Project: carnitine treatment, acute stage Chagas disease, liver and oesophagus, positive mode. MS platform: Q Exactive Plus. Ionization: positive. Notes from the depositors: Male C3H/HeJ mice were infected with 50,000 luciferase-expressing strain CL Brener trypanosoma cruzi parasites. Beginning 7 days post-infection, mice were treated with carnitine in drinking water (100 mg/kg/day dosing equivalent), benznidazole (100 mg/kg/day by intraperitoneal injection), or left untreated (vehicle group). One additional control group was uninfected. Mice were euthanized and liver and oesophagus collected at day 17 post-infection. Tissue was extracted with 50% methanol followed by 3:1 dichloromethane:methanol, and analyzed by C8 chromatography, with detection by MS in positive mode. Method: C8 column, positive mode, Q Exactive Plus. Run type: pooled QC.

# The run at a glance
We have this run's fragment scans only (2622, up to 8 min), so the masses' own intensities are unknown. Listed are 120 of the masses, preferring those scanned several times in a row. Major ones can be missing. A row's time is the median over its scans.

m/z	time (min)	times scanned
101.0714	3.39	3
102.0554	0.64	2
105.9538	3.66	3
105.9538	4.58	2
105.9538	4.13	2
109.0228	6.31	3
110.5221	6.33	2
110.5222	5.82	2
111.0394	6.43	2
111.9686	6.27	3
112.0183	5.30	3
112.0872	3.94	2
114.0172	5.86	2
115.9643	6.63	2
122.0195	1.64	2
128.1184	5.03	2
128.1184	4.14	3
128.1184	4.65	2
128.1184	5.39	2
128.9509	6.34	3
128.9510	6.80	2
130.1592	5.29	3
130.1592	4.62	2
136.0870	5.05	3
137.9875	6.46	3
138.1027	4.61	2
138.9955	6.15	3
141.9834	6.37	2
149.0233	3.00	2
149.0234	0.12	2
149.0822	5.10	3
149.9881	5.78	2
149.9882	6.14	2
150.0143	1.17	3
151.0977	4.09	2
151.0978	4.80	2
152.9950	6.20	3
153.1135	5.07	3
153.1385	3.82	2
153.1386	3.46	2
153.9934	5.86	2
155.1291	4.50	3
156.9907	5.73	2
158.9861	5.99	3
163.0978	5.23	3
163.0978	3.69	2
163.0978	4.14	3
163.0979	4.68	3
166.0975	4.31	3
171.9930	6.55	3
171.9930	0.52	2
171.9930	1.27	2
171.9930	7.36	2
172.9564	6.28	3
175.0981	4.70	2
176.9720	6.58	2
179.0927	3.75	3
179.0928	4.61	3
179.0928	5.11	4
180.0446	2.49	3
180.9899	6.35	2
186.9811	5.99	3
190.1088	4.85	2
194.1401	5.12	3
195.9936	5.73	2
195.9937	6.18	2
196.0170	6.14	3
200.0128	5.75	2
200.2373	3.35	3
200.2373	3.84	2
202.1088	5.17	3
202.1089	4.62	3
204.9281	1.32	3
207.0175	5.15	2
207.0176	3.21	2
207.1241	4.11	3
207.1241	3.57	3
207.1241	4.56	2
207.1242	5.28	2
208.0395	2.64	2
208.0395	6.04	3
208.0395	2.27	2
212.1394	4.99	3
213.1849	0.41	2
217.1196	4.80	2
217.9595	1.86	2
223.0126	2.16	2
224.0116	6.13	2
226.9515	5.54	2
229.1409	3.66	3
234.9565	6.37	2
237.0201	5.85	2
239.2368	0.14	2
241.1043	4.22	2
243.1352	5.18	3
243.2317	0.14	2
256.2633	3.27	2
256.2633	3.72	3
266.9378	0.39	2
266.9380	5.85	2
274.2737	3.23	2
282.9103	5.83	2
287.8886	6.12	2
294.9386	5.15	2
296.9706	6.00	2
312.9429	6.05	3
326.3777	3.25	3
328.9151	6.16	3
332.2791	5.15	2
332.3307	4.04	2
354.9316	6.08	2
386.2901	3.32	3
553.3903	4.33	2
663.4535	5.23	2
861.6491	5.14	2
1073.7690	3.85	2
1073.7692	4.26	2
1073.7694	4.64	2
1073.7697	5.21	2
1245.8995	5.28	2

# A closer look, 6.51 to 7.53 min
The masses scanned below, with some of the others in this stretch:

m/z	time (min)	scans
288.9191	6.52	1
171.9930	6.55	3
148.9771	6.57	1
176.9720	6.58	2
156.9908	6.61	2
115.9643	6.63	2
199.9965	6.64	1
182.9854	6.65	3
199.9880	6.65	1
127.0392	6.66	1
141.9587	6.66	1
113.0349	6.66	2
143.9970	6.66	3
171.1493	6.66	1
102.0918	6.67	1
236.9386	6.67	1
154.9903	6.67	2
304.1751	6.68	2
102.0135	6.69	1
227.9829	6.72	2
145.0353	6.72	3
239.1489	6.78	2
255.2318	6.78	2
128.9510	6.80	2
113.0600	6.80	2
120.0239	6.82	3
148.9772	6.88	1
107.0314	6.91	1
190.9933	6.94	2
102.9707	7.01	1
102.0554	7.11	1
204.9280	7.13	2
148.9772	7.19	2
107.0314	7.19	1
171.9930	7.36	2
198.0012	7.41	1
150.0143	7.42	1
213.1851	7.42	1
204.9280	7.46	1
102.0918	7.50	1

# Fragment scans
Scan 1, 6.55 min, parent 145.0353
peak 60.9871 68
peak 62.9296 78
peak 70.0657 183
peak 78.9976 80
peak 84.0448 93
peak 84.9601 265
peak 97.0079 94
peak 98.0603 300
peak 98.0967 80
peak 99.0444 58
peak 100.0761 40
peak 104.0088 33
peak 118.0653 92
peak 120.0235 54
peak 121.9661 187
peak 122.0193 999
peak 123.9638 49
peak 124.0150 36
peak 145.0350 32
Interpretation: Reads as inorganic or metal-containing ion. A better scan would help confirm this. (p = 0.77)

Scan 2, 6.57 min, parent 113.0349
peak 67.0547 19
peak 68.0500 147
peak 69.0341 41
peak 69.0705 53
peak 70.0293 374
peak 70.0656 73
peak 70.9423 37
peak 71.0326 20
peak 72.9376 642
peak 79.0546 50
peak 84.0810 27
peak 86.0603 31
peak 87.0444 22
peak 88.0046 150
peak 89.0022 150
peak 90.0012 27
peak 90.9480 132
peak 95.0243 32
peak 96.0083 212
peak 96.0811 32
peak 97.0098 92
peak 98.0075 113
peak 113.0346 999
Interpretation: Ion formula C4H5N2O2+; adduct and structure open. A better scan would help confirm this.

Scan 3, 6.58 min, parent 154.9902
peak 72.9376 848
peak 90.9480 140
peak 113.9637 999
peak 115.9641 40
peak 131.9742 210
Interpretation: Reads as inorganic or metal-containing ion. (p = 0.80)

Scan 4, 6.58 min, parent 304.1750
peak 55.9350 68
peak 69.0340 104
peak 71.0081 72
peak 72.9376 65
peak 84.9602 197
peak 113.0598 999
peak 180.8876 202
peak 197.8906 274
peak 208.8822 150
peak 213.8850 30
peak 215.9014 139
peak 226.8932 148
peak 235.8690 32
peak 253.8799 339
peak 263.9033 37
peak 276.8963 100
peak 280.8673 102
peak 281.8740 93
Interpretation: Tentatively C=C(C)C(=O)OCCOCCOCCOC(=O)C(=C)C (C14H22O6, [M+NH4]+). Some main peaks are unassigned, so the spectrum may be mixed.

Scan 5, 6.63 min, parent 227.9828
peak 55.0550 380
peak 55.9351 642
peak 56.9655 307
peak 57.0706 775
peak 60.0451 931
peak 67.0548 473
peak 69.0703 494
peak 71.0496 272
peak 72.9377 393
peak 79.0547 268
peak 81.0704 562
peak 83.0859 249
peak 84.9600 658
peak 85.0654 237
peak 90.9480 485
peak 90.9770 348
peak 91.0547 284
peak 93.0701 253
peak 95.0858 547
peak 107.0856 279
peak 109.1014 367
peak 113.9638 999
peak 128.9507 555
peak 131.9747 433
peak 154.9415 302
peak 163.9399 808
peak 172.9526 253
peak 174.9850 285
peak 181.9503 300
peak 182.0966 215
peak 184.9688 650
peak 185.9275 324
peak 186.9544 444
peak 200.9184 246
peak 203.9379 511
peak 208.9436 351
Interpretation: Reads as inorganic or metal-containing ion. A better scan would help confirm this. (p = 0.78)

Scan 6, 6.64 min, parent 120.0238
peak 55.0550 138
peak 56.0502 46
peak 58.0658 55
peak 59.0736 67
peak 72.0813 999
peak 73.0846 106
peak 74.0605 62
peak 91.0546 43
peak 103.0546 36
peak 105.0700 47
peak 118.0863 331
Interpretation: Low-mass fragments fit 55.0550 C4H7+.

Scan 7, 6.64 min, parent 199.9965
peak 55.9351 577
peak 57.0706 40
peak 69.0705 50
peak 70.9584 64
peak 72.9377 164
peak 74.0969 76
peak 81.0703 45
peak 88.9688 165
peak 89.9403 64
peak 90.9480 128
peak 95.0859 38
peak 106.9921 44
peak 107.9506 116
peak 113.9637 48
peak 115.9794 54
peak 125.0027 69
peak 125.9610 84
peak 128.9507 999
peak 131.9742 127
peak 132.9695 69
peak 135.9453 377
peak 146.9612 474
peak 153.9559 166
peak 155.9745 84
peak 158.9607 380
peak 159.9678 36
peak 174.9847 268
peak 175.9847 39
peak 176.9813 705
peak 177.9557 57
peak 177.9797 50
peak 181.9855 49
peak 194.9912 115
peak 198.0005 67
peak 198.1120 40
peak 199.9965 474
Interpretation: Reads as inorganic or metal-containing ion. (p = 0.80)

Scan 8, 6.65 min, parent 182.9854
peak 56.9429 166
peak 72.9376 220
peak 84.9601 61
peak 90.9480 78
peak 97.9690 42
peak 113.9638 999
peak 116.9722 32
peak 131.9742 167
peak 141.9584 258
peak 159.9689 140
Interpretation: Reads as inorganic or metal-containing ion. (p = 0.80)

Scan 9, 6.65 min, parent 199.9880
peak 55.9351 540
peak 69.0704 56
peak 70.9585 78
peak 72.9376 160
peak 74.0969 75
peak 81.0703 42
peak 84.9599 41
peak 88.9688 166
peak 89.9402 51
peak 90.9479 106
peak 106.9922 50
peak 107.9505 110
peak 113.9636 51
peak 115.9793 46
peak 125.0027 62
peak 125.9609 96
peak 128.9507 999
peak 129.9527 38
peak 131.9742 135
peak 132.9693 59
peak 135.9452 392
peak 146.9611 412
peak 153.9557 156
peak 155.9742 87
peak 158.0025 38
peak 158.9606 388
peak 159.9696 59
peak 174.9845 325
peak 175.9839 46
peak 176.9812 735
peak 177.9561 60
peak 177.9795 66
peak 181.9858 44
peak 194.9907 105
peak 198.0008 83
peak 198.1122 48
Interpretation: Reads as inorganic or metal-containing ion. (p = 0.80)

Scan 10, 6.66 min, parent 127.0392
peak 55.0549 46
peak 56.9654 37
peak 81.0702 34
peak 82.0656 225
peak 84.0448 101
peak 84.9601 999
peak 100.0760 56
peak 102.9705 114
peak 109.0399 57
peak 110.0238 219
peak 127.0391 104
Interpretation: Ion formula probably C6H7O3+. A better scan would help confirm this. Some main peaks are unassigned, so the spectrum may be mixed.

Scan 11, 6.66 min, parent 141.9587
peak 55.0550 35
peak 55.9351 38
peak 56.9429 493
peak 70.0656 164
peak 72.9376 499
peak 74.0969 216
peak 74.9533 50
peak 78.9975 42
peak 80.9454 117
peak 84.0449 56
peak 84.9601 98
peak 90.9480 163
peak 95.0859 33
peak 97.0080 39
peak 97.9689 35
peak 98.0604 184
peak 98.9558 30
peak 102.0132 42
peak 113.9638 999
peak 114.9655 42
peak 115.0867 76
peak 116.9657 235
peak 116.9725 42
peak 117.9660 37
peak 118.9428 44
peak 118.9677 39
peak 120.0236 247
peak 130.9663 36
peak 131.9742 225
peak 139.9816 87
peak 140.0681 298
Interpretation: Probably not a sample metabolite as such: iron adduct ion, FeC3H4NO2+. (p = 0.97)

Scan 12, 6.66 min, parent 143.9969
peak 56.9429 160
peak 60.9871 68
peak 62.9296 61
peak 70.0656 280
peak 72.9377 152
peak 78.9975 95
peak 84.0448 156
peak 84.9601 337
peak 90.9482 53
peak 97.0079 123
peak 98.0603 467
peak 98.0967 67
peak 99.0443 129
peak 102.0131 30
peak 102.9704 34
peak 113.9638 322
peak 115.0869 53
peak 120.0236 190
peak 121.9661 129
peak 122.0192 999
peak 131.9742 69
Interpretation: Reads as inorganic or metal-containing ion. A better scan would help confirm this. (p = 0.78)

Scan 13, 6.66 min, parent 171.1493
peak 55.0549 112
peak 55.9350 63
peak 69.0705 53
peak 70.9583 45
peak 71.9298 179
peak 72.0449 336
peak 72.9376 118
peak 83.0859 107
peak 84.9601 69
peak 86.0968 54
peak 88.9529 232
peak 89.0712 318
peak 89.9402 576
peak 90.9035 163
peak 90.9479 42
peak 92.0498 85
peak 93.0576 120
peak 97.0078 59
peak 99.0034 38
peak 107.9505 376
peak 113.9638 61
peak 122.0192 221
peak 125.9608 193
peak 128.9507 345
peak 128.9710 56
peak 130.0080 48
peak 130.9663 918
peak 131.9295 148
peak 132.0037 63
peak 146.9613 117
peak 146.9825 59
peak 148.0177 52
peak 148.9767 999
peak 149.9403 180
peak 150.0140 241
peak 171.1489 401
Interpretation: Ion formula probably C9H19N2O+. A better scan would help confirm this. Some main peaks are unassigned, so the spectrum may be mixed.

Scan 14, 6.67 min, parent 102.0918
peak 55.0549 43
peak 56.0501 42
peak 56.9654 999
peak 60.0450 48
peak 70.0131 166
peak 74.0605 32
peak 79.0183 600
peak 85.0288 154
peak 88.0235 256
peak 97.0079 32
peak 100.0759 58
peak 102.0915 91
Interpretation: Ion formula probably C5H12NO+. Some main peaks are unassigned, so the spectrum may be mixed.

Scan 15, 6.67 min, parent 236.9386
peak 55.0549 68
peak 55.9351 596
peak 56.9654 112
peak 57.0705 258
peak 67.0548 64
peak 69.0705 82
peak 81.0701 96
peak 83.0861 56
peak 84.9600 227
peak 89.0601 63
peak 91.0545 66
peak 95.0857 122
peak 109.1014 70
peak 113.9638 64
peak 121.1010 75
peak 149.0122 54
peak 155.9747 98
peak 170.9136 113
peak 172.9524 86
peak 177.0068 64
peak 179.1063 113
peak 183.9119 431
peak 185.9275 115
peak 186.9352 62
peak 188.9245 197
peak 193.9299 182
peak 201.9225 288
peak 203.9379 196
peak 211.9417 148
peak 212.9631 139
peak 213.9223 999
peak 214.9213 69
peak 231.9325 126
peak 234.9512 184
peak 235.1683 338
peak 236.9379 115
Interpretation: Reads as inorganic or metal-containing ion. (p = 0.65)

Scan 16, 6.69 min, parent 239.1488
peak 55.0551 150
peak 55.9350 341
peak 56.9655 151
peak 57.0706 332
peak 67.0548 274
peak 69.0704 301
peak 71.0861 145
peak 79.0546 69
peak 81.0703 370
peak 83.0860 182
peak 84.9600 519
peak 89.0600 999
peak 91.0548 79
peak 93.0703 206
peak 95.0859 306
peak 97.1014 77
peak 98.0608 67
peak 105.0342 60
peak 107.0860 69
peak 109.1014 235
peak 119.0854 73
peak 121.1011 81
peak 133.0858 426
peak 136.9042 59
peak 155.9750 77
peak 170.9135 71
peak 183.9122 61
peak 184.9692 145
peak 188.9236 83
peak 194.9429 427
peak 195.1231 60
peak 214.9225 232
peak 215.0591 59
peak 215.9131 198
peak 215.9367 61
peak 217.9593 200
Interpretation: Ion formula probably C10H23O6+. (p = 0.82).
Chance of each structure for C10H22O6 [M+H]+: 0.21 pentaethylene glycol, OCCOCCOCCOCCOCCO; 0.79 not listed
Peaks: 55.0551 = C4H7+; 57.0706 = C4H9+ loss of C6H14O6; 67.0548 = C5H7+; 69.0704 = C5H9+; 71.0861 = C5H11+ loss of C5H12O6; 79.0546 = C6H7+; 81.0703 = C6H9+; 83.0860 = C6H11+; 89.0600 = C4H9O2+ loss of C6H14O4; 91.0548 = C7H7+; 93.0703 = C7H9+; 95.0859 = C7H11+; 97.1014 = C7H13+; 105.0342 = C7H5O+; 107.0860 = C8H11+; 109.1014 = C8H13+; 119.0854 = C9H11+; 121.1011 = C9H13+; 133.0858 = C6H13O3+ loss of C4H10O3; 195.1231 = C8H19O5+ loss of C2H4O

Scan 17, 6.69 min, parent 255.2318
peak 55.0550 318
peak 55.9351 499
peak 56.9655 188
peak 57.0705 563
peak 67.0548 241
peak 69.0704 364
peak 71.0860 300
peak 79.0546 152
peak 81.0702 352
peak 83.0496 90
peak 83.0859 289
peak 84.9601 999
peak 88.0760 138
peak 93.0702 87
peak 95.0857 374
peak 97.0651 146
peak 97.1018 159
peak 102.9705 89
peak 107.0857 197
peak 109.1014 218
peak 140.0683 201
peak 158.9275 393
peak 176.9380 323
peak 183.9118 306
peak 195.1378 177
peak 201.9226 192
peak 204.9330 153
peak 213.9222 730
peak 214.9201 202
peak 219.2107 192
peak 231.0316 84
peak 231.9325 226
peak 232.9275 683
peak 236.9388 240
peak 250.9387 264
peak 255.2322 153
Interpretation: Ion formula C16H31O2+; adduct and structure open. Some main peaks are unassigned, so the spectrum may be mixed.

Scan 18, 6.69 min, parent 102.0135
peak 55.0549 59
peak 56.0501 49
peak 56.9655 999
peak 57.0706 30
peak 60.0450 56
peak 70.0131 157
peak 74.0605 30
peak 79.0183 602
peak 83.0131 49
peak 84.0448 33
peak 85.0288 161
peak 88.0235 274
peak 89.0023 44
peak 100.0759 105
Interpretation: No annotation.

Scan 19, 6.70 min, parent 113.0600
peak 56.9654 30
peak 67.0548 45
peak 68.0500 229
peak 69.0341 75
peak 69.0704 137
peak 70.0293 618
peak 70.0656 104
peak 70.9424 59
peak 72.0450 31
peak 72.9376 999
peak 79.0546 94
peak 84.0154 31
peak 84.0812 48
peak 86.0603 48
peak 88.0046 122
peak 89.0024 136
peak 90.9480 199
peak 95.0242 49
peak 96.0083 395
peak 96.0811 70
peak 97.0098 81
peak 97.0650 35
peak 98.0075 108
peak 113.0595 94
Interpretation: Precursor loses CO2 to 69.0704. Low-mass fragments fit 79.0546 C6H7+, 70.0293 C3H4NO+, 69.0704 C5H9+, 69.0341 C4H5O+, 68.0500 C4H6N+.

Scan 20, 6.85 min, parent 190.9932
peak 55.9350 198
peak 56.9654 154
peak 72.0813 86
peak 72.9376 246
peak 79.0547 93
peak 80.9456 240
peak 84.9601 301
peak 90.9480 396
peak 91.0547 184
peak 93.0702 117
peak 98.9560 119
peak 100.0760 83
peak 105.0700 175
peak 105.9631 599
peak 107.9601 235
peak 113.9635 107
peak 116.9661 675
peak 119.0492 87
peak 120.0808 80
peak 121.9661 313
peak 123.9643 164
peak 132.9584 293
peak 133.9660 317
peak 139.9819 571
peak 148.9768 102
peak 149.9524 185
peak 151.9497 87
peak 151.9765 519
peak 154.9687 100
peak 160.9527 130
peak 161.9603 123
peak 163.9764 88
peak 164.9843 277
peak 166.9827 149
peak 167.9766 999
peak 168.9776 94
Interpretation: Reads as inorganic or metal-containing ion. (p = 0.65)

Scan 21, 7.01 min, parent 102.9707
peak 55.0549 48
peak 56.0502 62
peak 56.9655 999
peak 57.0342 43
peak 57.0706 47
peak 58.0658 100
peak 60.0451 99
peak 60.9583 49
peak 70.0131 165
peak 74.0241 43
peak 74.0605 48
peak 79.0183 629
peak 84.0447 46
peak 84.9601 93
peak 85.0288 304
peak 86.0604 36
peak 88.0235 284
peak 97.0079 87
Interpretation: Precursor loses CH2O2 to 56.9655.

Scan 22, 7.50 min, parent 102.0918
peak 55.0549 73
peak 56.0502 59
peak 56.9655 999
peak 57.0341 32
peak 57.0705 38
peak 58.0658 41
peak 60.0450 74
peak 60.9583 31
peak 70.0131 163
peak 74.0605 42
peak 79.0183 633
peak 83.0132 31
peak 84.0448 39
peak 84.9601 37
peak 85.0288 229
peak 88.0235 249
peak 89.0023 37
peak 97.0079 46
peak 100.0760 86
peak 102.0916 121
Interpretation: Ion formula probably C5H12NO+. Some main peaks are unassigned, so the spectrum may be mixed.

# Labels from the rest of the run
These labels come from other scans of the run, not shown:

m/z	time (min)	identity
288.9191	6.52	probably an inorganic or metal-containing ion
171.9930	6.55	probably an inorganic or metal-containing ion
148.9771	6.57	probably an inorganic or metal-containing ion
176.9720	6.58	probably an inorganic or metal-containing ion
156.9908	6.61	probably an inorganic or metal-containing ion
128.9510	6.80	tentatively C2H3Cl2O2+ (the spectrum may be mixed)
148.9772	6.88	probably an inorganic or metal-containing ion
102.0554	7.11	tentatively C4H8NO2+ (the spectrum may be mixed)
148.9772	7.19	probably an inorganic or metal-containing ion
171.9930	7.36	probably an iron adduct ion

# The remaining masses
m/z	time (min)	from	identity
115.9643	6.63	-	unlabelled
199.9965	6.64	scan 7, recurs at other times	probably an inorganic or metal-containing ion (perhaps background, or a peak's tail)
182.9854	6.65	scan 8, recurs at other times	probably an inorganic or metal-containing ion (perhaps background, or a peak's tail)
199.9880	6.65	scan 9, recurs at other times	probably an inorganic or metal-containing ion (perhaps background, or a peak's tail)
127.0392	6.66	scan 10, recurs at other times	tentatively C6H7O3+ (the spectrum may be mixed) (perhaps background, or a peak's tail)
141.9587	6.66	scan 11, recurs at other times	probably an iron adduct ion (perhaps background, or a peak's tail)
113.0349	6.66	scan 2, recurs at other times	probably C4H5N2O2+ (perhaps background, or a peak's tail)
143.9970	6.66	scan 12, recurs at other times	probably an inorganic or metal-containing ion (perhaps background, or a peak's tail)
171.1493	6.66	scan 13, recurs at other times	tentatively C9H19N2O+ (the spectrum may be mixed) (perhaps background, or a peak's tail)
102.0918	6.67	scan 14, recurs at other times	tentatively C5H12NO+ (the spectrum may be mixed) (perhaps background, or a peak's tail)
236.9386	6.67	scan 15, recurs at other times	probably an inorganic or metal-containing ion (perhaps background, or a peak's tail)
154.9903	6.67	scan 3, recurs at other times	probably an inorganic or metal-containing ion (perhaps background, or a peak's tail)
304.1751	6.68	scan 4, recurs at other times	tentatively C=C(C)C(=O)OCCOCCOCCOC(=O)C(=C)C, C14H22O6 [M+NH4]+ (the spectrum may be mixed), usually a lab contaminant (perhaps background, or a peak's tail)
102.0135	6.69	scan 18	unlabelled
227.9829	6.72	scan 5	probably an inorganic or metal-containing ion
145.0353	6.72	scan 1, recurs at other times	probably an inorganic or metal-containing ion (perhaps background, or a peak's tail)
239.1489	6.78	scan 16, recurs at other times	tentatively C10H23O6+ (perhaps background, or a peak's tail)
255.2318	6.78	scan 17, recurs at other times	probably C16H31O2+ (the spectrum may be mixed) (perhaps background, or a peak's tail)
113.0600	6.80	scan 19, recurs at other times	unlabelled (perhaps background, or a peak's tail)
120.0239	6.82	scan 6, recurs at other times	unlabelled (perhaps background, or a peak's tail)
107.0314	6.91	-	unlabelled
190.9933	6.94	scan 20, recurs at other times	probably an inorganic or metal-containing ion (perhaps background, or a peak's tail)
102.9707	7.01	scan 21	unlabelled
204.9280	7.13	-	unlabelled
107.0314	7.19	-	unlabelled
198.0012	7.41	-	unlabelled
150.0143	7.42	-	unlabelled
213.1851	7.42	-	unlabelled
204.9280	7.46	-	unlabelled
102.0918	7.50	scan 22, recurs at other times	tentatively C5H12NO+ (the spectrum may be mixed) (perhaps background, or a peak's tail)